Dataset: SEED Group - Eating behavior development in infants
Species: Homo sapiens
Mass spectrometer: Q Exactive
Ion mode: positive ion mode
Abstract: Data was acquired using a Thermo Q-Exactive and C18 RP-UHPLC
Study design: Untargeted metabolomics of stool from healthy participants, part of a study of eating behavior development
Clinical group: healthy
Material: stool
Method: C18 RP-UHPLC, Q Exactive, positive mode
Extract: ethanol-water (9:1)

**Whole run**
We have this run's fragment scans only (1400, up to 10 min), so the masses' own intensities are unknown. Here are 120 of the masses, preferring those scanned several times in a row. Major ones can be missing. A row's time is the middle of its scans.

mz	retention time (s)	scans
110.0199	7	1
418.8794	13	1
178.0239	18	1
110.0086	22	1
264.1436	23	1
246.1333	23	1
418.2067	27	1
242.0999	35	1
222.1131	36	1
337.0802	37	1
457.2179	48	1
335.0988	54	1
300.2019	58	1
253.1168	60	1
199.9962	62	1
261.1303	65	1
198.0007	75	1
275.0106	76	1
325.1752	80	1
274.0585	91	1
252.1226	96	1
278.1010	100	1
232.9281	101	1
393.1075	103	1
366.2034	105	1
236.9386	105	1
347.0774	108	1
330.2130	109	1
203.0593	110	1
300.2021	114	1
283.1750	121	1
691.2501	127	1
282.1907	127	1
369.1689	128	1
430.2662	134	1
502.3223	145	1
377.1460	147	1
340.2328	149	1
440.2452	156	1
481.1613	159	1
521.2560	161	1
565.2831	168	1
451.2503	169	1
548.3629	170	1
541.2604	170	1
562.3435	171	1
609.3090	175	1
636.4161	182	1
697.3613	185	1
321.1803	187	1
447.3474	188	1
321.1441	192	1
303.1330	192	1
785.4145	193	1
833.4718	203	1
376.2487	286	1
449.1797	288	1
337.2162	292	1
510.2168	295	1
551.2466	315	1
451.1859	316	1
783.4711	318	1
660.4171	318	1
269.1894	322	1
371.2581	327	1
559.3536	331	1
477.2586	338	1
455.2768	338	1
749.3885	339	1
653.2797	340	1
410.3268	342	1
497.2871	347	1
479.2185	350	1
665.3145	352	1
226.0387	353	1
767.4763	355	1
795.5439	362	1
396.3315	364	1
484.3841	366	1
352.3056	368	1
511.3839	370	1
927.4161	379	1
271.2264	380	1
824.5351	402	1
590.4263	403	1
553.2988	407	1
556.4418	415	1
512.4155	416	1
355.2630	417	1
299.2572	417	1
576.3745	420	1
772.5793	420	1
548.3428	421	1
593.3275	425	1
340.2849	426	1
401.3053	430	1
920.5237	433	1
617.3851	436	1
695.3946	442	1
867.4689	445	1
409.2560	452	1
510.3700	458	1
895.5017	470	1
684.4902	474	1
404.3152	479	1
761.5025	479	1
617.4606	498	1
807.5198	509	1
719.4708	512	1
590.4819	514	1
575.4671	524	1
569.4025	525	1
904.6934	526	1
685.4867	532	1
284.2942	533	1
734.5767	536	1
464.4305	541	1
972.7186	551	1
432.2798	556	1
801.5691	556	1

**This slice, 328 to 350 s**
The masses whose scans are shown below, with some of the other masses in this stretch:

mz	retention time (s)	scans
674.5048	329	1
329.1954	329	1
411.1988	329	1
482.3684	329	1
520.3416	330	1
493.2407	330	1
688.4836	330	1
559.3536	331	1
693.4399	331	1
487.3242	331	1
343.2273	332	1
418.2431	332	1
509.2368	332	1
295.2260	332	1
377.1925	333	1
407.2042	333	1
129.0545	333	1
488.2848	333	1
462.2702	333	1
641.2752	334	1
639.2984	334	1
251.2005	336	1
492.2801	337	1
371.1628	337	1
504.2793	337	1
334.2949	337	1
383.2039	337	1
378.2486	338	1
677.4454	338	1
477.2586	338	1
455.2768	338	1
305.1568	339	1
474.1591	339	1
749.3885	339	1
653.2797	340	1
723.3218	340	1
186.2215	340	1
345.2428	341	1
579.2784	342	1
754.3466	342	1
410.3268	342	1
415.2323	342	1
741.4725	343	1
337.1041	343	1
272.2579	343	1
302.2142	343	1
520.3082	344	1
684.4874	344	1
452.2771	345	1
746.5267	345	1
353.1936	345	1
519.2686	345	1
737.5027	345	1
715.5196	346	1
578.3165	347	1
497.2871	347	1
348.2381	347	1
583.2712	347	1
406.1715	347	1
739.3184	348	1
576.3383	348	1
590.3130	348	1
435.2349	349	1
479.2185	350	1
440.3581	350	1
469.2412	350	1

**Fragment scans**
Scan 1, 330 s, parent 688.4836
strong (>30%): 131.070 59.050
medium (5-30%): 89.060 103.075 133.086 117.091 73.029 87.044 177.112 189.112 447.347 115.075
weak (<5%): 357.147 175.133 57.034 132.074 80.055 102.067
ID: Tentatively CC(O)COC(C)COC(C)COC(C)COC(C)COC(C)COC(C)COC(C)COC(C)COC(C)COCCC(=O)O (C33H66O13, [M+NH4]+).
Ranked candidates for C33H66O13 [M+NH4]+:
- 65% CC(O)COC(C)COC(C)COC(C)COC(C)COC(C)COC(C)COC(C)COC(C)COC(C)COCCC(=O)O
- 35% not listed
Peak formulas, by exact mass:
- m/z 59.050 C3H7O+
- m/z 73.029 C3H5O2+
- m/z 87.044 C4H7O2+
- m/z 89.060 C4H9O2+
- m/z 103.075 C5H11O2+
- m/z 115.075 C6H11O2+
- m/z 117.091 C6H13O2+
- m/z 131.070 C6H11O3+
- m/z 175.133 C9H19O3+
- m/z 177.112 C8H17O4+
- m/z 189.112 C9H17O4+

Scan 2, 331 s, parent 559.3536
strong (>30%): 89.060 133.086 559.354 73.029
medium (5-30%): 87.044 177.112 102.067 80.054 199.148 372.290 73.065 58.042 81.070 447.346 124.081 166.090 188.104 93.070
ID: Small ions: 93.070 C7H9+, 89.060 C4H9O2+, 87.044 C4H7O2+, 81.070 C6H9+, 73.065 C4H9O+, 73.029 C3H5O2+.

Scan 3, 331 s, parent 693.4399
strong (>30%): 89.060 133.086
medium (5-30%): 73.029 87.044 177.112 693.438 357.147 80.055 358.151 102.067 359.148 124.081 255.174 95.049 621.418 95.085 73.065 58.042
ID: Appears at about the same time as scan 1, and together they fit one molecule, C33H66O13, as [M+NH4]+ there and [M+Na]+ here. Tentatively CC(O)COC(C)COC(C)COC(C)COC(C)COC(C)COC(C)COC(C)COC(C)COC(C)COCCC(=O)O (C33H66O13, [M+Na]+). This ion alone may not settle the call.
Peak formulas, by exact mass:
- m/z 73.029 C3H5O2+
- m/z 73.065 C4H9O+
- m/z 87.044 C4H7O2+
- m/z 89.060 C4H9O2+
- m/z 95.049 C6H7O+
- m/z 95.085 C7H11+
- m/z 177.112 C8H17O4+
- m/z 255.174 C18H23O+
- m/z 693.438 C33H66NaO13+ precursor

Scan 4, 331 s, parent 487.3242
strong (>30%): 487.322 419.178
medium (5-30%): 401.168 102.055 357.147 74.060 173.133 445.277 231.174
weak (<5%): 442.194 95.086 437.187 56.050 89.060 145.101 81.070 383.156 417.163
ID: Ion formula probably C24H48NaO8+. This ion alone may not settle the call.

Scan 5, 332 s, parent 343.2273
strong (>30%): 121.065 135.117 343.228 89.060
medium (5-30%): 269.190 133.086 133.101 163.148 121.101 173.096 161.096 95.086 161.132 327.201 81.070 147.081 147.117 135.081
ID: C22H31O3+; most likely C22H30O3 as [M+H]+. No structure assigned. Class: Steroids and steroid derivatives.
Ranked candidates for C22H30O3 [M+H]+:
- 34% 3-oxo-23,24-bisnorchola-1,4-dien-22-oate, CC(C(=O)O)C1CCC2C3CCC4=CC(=O)C=CC4(C)C3CCC12C
- 66% not listed
Peak formulas, by exact mass:
- m/z 81.070 C6H9+
- m/z 95.086 C7H11+
- m/z 121.065 C8H9O+
- m/z 121.101 C9H13+
- m/z 135.081 C9H11O+
- m/z 135.117 C10H15+
- m/z 147.081 C10H11O+
- m/z 147.117 C11H15+
- m/z 161.096 C11H13O+
- m/z 161.132 C12H17+
- m/z 163.148 C12H19+
- m/z 173.096 C12H13O+
- m/z 269.190 C19H25O+
- m/z 343.228 C22H31O3+ precursor

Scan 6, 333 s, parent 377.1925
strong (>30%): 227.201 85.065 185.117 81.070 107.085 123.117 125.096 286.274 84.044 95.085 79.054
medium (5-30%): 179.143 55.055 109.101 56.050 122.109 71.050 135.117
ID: Small ions: 135.117 C10H15+, 125.096 C8H13O+, 123.117 C9H15+, 109.101 C8H13+, 107.085 C8H11+, 95.085 C7H11+, 85.065 C5H9O+, 84.044 C4H6NO+, 81.070 C6H9+, 79.054 C6H7+, 71.050 C4H7O+, 56.050 C3H6N+, 55.055 C4H7+. Candidate ion formulas, none certain: C17H33N2O3S2+ 0.16; C16H29N2O8+ 0.10.

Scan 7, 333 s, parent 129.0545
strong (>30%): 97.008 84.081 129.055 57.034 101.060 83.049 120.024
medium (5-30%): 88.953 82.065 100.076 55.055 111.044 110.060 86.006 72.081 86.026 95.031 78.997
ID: Neutral losses: H2O to 111.044, CO to 101.060, CH2O2 to 83.049, C2H2O3 to 55.055. Small ions: 111.044 C6H7O2+, 101.060 C5H9O2+, 83.049 C5H7O+, 57.034 C3H5O+, 55.055 C4H7+.

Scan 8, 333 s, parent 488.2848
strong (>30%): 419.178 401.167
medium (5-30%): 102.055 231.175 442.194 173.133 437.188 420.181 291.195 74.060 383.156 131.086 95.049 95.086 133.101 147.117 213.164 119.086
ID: Composition C24H42NO9+; not identified further. Some main peaks are unassigned, so the spectrum may be mixed.

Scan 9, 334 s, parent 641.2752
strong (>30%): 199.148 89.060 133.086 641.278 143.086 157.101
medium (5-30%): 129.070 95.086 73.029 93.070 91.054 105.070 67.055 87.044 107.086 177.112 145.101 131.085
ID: Candidate ion formulas, none certain: C26H45N2O16+ 0.51; C38H41O9+ 0.33. Under C26H45N2O16+: assigned ions: 199.148 C15H19+, 177.112 C8H17O4+, 157.101 C12H13+, 145.101 C11H13+, 143.086 C11H11+, 131.085 C10H11+, 129.070 C10H9+, 107.086 C8H11+, 105.070 C8H9+, 95.086 C7H11+, 93.070 C7H9+, 91.054 C7H7+, 89.060 C4H9O2+, 87.044 C4H7O2+, 73.029 C3H5O2+, 67.055 C5H7+.

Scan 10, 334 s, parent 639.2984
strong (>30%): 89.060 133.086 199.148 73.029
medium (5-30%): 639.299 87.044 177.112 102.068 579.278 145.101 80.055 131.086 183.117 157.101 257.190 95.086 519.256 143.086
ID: C30H48NaO13+; most likely C30H48O13 as [M+Na]+. No structure assigned. This ion alone may not settle the call.
Peak formulas, by exact mass:
- m/z 73.029 C3H5O2+
- m/z 87.044 C4H7O2+
- m/z 89.060 C4H9O2+
- m/z 95.086 C7H11+
- m/z 131.086 C10H11+
- m/z 143.086 C11H11+
- m/z 145.101 C11H13+
- m/z 157.101 C12H13+
- m/z 177.112 C8H17O4+
- m/z 183.117 C14H15+
- m/z 199.148 C15H19+
- m/z 257.190 C18H25O+
- m/z 579.278 C28H44NaO11+
- m/z 639.299 C30H48NaO13+ precursor

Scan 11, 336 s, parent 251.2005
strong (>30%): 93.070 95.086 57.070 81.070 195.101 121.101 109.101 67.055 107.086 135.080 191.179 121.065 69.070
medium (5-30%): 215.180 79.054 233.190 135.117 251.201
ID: Neutral losses: H2O to 233.190, 2 H2O to 215.180, C2H4O2 to 191.179. Small ions: 135.117 C10H15+, 135.080 C9H11O+, 121.101 C9H13+, 121.065 C8H9O+, 109.101 C8H13+, 107.086 C8H11+, 95.086 C7H11+, 93.070 C7H9+, 81.070 C6H9+, 79.054 C6H7+, 69.070 C5H9+, 67.055 C5H7+, 57.070 C4H9+.

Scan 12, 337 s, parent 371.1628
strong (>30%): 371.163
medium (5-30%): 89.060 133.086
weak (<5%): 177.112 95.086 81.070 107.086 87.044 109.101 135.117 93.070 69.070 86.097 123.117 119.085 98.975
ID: Small ions: 95.086 C7H11+, 89.060 C4H9O2+, 81.070 C6H9+.

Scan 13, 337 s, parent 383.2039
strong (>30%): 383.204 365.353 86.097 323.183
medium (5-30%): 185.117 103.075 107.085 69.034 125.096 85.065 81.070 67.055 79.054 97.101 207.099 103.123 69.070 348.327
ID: Neutral losses: C2H4O2 to 323.183. Small ions: 125.096 C8H13O+, 107.085 C8H11+, 103.123 C5H15N2+, 103.075 C5H11O2+, 97.101 C7H13+, 86.097 C5H12N+, 85.065 C5H9O+, 81.070 C6H9+, 79.054 C6H7+, 69.070 C5H9+, 69.034 C4H5O+, 67.055 C5H7+.

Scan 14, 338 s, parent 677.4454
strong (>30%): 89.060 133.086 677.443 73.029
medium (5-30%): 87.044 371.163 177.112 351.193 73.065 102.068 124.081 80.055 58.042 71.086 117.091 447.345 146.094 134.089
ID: Ion formula probably C33H66NaO12+. This ion alone may not settle the call.
Peak formulas, by exact mass:
- m/z 71.086 C5H11+
- m/z 73.029 C3H5O2+
- m/z 73.065 C4H9O+
- m/z 87.044 C4H7O2+
- m/z 89.060 C4H9O2+
- m/z 117.091 C6H13O2+
- m/z 177.112 C8H17O4+
- m/z 677.443 C33H66NaO12+ precursor

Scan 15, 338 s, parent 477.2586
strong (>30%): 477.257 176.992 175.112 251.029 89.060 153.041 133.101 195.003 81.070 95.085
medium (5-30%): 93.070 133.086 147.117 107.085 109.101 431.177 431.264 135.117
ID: C21H43NaO8P+; most likely C21H43O8P as [M+Na]+. No structure assigned. Class: Glycerophospholipids. This ion alone may not settle the call.
Peak formulas, by exact mass:
- m/z 81.070 C6H9+
- m/z 89.060 C4H9O2+
- m/z 93.070 C7H9+
- m/z 95.085 C7H11+
- m/z 107.085 C8H11+
- m/z 109.101 C8H13+
- m/z 135.117 C10H15+
- m/z 147.117 C11H15+
- m/z 175.112 C12H15O+
- m/z 176.992 C3H7NaO5P+
- m/z 195.003 C3H9NaO6P+
- m/z 251.029 C6H13NaO7P+
- m/z 477.257 C21H43NaO8P+ precursor

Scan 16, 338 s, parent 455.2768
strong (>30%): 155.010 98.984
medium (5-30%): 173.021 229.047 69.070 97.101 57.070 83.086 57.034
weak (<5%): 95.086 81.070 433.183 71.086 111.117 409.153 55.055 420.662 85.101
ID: Appears at about the same time as scan 15, and the two masses fit one molecule, C21H43O8P, as [M+Na]+ there and [M+H]+ here. The ion is then C21H44O8P+.
Peak formulas, by exact mass:
- m/z 57.034 C3H5O+
- m/z 57.070 C4H9+
- m/z 69.070 C5H9+
- m/z 71.086 C5H11+
- m/z 81.070 C6H9+
- m/z 83.086 C6H11+
- m/z 95.086 C7H11+
- m/z 97.101 C7H13+
- m/z 98.984 H4O4P+
- m/z 155.010 C3H8O5P+
- m/z 173.021 C3H10O6P+
- m/z 229.047 C6H14O7P+

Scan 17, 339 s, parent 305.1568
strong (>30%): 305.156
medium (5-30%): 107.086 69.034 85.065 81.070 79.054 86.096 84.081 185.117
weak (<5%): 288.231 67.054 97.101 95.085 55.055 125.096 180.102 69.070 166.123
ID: Small ions: 166.123 C10H16NO+, 125.096 C8H13O+, 107.086 C8H11+, 97.101 C7H13+, 95.085 C7H11+, 86.096 C5H12N+, 85.065 C5H9O+, 84.081 C5H10N+, 81.070 C6H9+, 79.054 C6H7+, 69.070 C5H9+, 69.034 C4H5O+, 67.054 C5H7+, 55.055 C4H7+.

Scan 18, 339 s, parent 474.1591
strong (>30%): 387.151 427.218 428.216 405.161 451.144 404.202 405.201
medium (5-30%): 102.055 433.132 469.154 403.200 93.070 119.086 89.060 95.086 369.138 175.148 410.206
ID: Small ions: 119.086 C9H11+, 102.055 C4H8NO2+, 95.086 C7H11+, 93.070 C7H9+, 89.060 C4H9O2+.

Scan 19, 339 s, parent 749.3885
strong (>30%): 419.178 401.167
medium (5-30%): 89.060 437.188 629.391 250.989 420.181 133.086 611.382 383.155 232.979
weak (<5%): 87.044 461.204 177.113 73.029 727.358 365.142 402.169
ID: Small ions: 89.060 C4H9O2+.

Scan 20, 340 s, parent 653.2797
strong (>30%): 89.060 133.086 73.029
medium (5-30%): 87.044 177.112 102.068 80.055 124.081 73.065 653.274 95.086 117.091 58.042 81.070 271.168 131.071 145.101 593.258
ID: Candidate ion formulas, none certain: C32H45O14+ 0.75. The first would be C32H44O14 as [M+H]+. Under C32H45O14+: assigned product ions: 593.258 C30H41O12+, 271.168 C18H23O2+, 177.112 C8H17O4+, 145.101 C11H13+, 131.071 C6H11O3+, 117.091 C6H13O2+, 95.086 C7H11+, 89.060 C4H9O2+, 87.044 C4H7O2+, 81.070 C6H9+, 73.065 C4H9O+, 73.029 C3H5O2+.

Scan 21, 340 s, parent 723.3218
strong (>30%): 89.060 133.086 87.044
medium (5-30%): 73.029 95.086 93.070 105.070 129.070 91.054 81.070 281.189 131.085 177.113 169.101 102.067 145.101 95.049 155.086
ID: Ion formula probably C34H52NaO15+. This ion alone may not settle the call.
Peak formulas, by exact mass:
- m/z 73.029 C3H5O2+
- m/z 81.070 C6H9+
- m/z 87.044 C4H7O2+
- m/z 89.060 C4H9O2+
- m/z 91.054 C7H7+
- m/z 93.070 C7H9+
- m/z 95.049 C6H7O+
- m/z 95.086 C7H11+
- m/z 105.070 C8H9+
- m/z 129.070 C10H9+
- m/z 131.085 C10H11+
- m/z 145.101 C11H13+
- m/z 155.086 C12H11+
- m/z 169.101 C13H13+
- m/z 177.113 C8H17O4+

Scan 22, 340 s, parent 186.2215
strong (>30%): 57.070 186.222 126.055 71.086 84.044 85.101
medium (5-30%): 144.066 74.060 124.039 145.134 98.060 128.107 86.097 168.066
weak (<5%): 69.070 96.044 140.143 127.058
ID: Composition C12H28N+; not identified further. Class: Organonitrogen compounds.
Peak formulas, by exact mass:
- m/z 57.070 C4H9+
- m/z 69.070 C5H9+
- m/z 71.086 C5H11+
- m/z 85.101 C6H13+
- m/z 86.097 C5H12N+
- m/z 186.222 C12H28N+ precursor

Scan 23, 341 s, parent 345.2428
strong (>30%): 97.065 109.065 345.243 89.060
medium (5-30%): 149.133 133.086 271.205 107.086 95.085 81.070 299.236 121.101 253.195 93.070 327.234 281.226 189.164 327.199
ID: Tentatively 3-oxo-23,24-bisnor-4-cholenoate, CC(C(=O)O)C1CCC2C3CCC4=CC(=O)CCC4(C)C3CCC12C (C22H32O3, [M+H]+). Class: Steroids and steroid derivatives.
Ranked candidates for C22H32O3 [M+H]+:
- 53% 3-oxo-23,24-bisnor-4-cholenoate, CC(C(=O)O)C1CCC2C3CCC4=CC(=O)CCC4(C)C3CCC12C
- 6% CC(O)(C=O)C1CCC2C3CCC4=CC(=O)CCC4(C)C3CCC21C
- 4% Testosterone propionate, CCC(=O)OC1CCC2C3CC=C4CC(=O)CCC4(C)C3CCC12C
- 37% not listed
Peak formulas, by exact mass:
- m/z 81.070 C6H9+
- m/z 93.070 C7H9+
- m/z 95.085 C7H11+
- m/z 97.065 C6H9O+
- m/z 107.086 C8H11+
- m/z 109.065 C7H9O+
- m/z 121.101 C9H13+
- m/z 149.133 C11H17+
- m/z 189.164 C14H21+
- m/z 253.195 C19H25+
- m/z 271.205 C19H27O+
- m/z 281.226 C21H29+
- m/z 299.236 C21H31O+
- m/z 345.243 C22H33O3+ precursor

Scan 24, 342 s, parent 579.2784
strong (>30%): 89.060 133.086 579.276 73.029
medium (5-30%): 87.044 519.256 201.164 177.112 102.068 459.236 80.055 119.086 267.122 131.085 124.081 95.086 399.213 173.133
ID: C28H44NaO11+; most likely C28H44O11 as [M+Na]+. No structure assigned. This ion alone may not settle the call.
Peak formulas, by exact mass:
- m/z 73.029 C3H5O2+
- m/z 87.044 C4H7O2+
- m/z 89.060 C4H9O2+
- m/z 95.086 C7H11+
- m/z 119.086 C9H11+
- m/z 131.085 C10H11+
- m/z 173.133 C13H17+
- m/z 177.112 C8H17O4+
- m/z 201.164 C15H21+
- m/z 267.122 C14H19O5+
- m/z 399.213 C22H32NaO5+
- m/z 519.256 C26H40NaO9+
- m/z 579.276 C28H44NaO11+ precursor

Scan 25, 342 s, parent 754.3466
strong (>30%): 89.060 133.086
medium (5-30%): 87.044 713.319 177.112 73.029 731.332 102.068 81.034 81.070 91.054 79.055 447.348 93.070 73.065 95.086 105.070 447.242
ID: Small ions: 105.070 C8H9+, 95.086 C7H11+, 93.070 C7H9+, 91.054 C7H7+, 89.060 C4H9O2+, 87.044 C4H7O2+, 81.070 C6H9+, 81.034 C5H5O+, 79.055 C6H7+, 73.065 C4H9O+, 73.029 C3H5O2+.

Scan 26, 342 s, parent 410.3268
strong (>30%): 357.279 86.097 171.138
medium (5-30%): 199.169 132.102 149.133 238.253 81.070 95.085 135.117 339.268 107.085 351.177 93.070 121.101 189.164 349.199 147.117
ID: Composition C24H44NO4+; not identified further.
Peak formulas, by exact mass:
- m/z 81.070 C6H9+
- m/z 93.070 C7H9+
- m/z 95.085 C7H11+
- m/z 107.085 C8H11+
- m/z 121.101 C9H13+
- m/z 135.117 C10H15+
- m/z 147.117 C11H15+
- m/z 149.133 C11H17+
- m/z 171.138 C10H19O2+
- m/z 189.164 C14H21+
- m/z 199.169 C12H23O2+
- m/z 238.253 C16H32N+
- m/z 339.268 C24H35O+
- m/z 357.279 C24H37O2+

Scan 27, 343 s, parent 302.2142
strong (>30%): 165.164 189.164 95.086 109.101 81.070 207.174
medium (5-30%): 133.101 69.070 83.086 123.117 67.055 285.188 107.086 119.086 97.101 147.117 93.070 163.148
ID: Ion formula probably C16H32NO2S+.
Peak formulas, by exact mass:
- m/z 67.055 C5H7+
- m/z 69.070 C5H9+
- m/z 81.070 C6H9+
- m/z 83.086 C6H11+
- m/z 93.070 C7H9+
- m/z 95.086 C7H11+
- m/z 97.101 C7H13+
- m/z 107.086 C8H11+
- m/z 109.101 C8H13+
- m/z 119.086 C9H11+
- m/z 123.117 C9H15+
- m/z 147.117 C11H15+
- m/z 163.148 C12H19+
- m/z 165.164 C12H21+
- m/z 189.164 C14H21+
- m/z 207.174 C14H23O+
- m/z 285.188 C16H29O2S+

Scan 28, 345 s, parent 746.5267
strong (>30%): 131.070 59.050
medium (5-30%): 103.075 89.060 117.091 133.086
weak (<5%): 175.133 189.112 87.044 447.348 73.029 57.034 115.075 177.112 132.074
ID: C36H76NO14+; most likely C36H72O14 as [M+NH4]+. No structure assigned.
Ranked candidates for C36H72O14 [M+NH4]+:
- 16% CC(O)COC(C)COC(C)COC(C)COC(C)COC(C)COC(C)COC(C)COC(C)COC(C)COC(C)COCCC(=O)O
- 84% not listed
Peak formulas, by exact mass:
- m/z 59.050 C3H7O+
- m/z 89.060 C4H9O2+
- m/z 103.075 C5H11O2+
- m/z 117.091 C6H13O2+
- m/z 131.070 C6H11O3+
- m/z 175.133 C9H19O3+
- m/z 189.112 C9H17O4+

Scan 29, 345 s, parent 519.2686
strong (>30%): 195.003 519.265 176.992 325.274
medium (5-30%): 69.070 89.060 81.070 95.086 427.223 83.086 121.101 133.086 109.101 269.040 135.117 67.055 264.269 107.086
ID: Small ions: 135.117 C10H15+, 121.101 C9H13+, 109.101 C8H13+, 107.086 C8H11+, 95.086 C7H11+, 89.060 C4H9O2+, 83.086 C6H11+, 81.070 C6H9+, 69.070 C5H9+, 67.055 C5H7+.

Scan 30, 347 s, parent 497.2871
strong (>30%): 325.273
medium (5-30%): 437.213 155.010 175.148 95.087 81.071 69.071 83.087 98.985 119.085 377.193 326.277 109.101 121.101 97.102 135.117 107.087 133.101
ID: C23H46O9P+; most likely C23H45O9P as [M+H]+. No structure assigned.
Peak formulas, by exact mass:
- m/z 109.101 C8H13+
- m/z 119.085 C9H11+
- m/z 121.101 C9H13+
- m/z 135.117 C10H15+
- m/z 155.010 C3H8O5P+
- m/z 175.148 C13H19+
- m/z 325.273 C20H37O3+
- m/z 377.193 C14H34O9P+

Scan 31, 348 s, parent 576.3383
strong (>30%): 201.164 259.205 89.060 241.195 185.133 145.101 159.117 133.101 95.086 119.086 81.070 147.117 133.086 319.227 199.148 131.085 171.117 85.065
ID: C28H50NO11+; most likely C28H46O11 as [M+NH4]+. No structure assigned.
Peak formulas, by exact mass:
- m/z 81.070 C6H9+
- m/z 85.065 C5H9O+
- m/z 89.060 C4H9O2+
- m/z 95.086 C7H11+
- m/z 119.086 C9H11+
- m/z 131.085 C10H11+
- m/z 145.101 C11H13+
- m/z 147.117 C11H15+
- m/z 159.117 C12H15+
- m/z 171.117 C13H15+
- m/z 185.133 C14H17+
- m/z 199.148 C15H19+
- m/z 201.164 C15H21+
- m/z 241.195 C18H25+
- m/z 259.205 C18H27O+
- m/z 319.227 C20H31O3+

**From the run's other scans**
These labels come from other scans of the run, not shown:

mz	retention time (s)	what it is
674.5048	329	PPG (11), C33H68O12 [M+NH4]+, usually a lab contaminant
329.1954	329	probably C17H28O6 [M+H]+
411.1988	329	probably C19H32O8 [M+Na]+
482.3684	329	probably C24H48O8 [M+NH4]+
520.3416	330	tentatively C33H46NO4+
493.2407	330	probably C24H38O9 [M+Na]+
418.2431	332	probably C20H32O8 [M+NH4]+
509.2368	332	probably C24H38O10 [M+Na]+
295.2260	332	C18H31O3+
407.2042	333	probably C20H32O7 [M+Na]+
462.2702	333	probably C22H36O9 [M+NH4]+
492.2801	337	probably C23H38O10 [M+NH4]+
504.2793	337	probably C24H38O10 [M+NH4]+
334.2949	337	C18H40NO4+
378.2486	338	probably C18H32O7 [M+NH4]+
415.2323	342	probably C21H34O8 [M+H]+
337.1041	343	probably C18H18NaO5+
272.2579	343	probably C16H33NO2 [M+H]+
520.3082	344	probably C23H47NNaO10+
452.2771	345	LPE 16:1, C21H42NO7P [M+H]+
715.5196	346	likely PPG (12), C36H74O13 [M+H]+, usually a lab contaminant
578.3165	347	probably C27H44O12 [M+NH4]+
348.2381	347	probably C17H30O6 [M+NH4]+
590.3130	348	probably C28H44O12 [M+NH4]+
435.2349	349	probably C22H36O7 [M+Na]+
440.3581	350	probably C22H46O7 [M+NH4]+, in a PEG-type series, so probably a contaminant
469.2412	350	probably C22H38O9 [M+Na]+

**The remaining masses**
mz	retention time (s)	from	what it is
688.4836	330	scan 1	tentatively CC(O)COC(C)COC(C)COC(C)COC(C)COC(C)COC(C)COC(C)COC(C)COC(C)COCCC(=O)O, C33H66O13 [M+NH4]+, usually a lab contaminant
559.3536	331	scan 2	not assigned
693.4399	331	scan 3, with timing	probably [M+Na]+ of the molecule that gives 688.4836 (C33H66O13), usually a lab contaminant
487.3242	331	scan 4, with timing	probably [M+Na]+ of the molecule that gives 482.3684 (C24H48O8)
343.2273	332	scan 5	probably C22H30O3 [M+H]+
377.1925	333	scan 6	not assigned
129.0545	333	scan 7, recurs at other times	not assigned (perhaps background, or a peak's tail)
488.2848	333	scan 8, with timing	probably [M+NH4]+ of the molecule that gives 493.2407 (C24H38O9)
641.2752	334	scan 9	not assigned
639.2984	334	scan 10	probably C30H48O13 [M+Na]+
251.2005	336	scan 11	not assigned
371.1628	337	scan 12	not assigned
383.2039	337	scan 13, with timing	probably [M+Na]+ of the molecule that gives 378.2486 (C18H32O7)
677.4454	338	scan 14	tentatively C33H66NaO12+
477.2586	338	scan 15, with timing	probably [M+Na]+ of the molecule that gives 455.2768 (C21H43O8P)
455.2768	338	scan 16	probably C21H43O8P [M+H]+
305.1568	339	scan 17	not assigned
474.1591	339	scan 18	not assigned
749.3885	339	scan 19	not assigned
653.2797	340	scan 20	not assigned
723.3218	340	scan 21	tentatively C34H52NaO15+
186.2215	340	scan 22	C12H28N+
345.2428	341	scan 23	tentatively 3-oxo-23,24-bisnor-4-cholenoate, C22H32O3 [M+H]+
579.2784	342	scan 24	probably C28H44O11 [M+Na]+
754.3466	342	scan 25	not assigned
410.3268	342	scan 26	C24H44NO4+
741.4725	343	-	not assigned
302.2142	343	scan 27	tentatively C16H32NO2S+
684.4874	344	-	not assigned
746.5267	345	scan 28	probably C36H72O14 [M+NH4]+
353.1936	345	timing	probably [M+Na]+ of the molecule that gives 348.2381 (C17H30O6)
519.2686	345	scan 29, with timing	probably [M+Na]+ of the molecule that gives 497.2871 (C23H45O9P)
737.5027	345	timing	probably [M+Na]+ of the molecule that gives 715.5196 (likely PPG (12)), usually a lab contaminant
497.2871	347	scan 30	probably C23H45O9P [M+H]+
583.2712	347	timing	probably [M+Na]+ of the molecule that gives 578.3165 (C27H44O12)
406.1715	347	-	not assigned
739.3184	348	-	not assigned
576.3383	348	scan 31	probably C28H46O11 [M+NH4]+
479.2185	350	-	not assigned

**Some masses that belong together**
- At 329 s, 2 masses probably come from one molecule, C24H48O8: 482.3684 [M+NH4]+ and 487.3242 [M+Na]+.
- At 330 s, 2 masses probably come from one molecule, C24H38O9: 493.2407 [M+Na]+ and 488.2848 [M+NH4]+.
- At 330 s, 2 masses probably come from one molecule, tentatively CC(O)COC(C)COC(C)COC(C)COC(C)COC(C)COC(C)COC(C)COC(C)COC(C)COCCC(=O)O (C33H66O13), usually a lab contaminant: 688.4836 [M+NH4]+ and 693.4399 [M+Na]+.
- At 338 s, 2 masses probably come from one molecule, C18H32O7: 378.2486 [M+NH4]+ and 383.2039 [M+Na]+.
- At 338 s, 2 masses probably come from one molecule, C21H43O8P: 455.2768 [M+H]+ and 477.2586 [M+Na]+.
- At 346 s, 2 masses probably come from one molecule, likely PPG (12) (C36H74O13), usually a lab contaminant: 715.5196 [M+H]+ and 737.5027 [M+Na]+.
- At 347 s, 2 masses probably come from one molecule, C27H44O12: 578.3165 [M+NH4]+ and 583.2712 [M+Na]+.
- At 347 s, 2 masses probably come from one molecule, C23H45O9P: 497.2871 [M+H]+ and 519.2686 [M+Na]+.
- At 347 s, 2 masses probably come from one molecule, C17H30O6: 348.2381 [M+NH4]+ and 353.1936 [M+Na]+.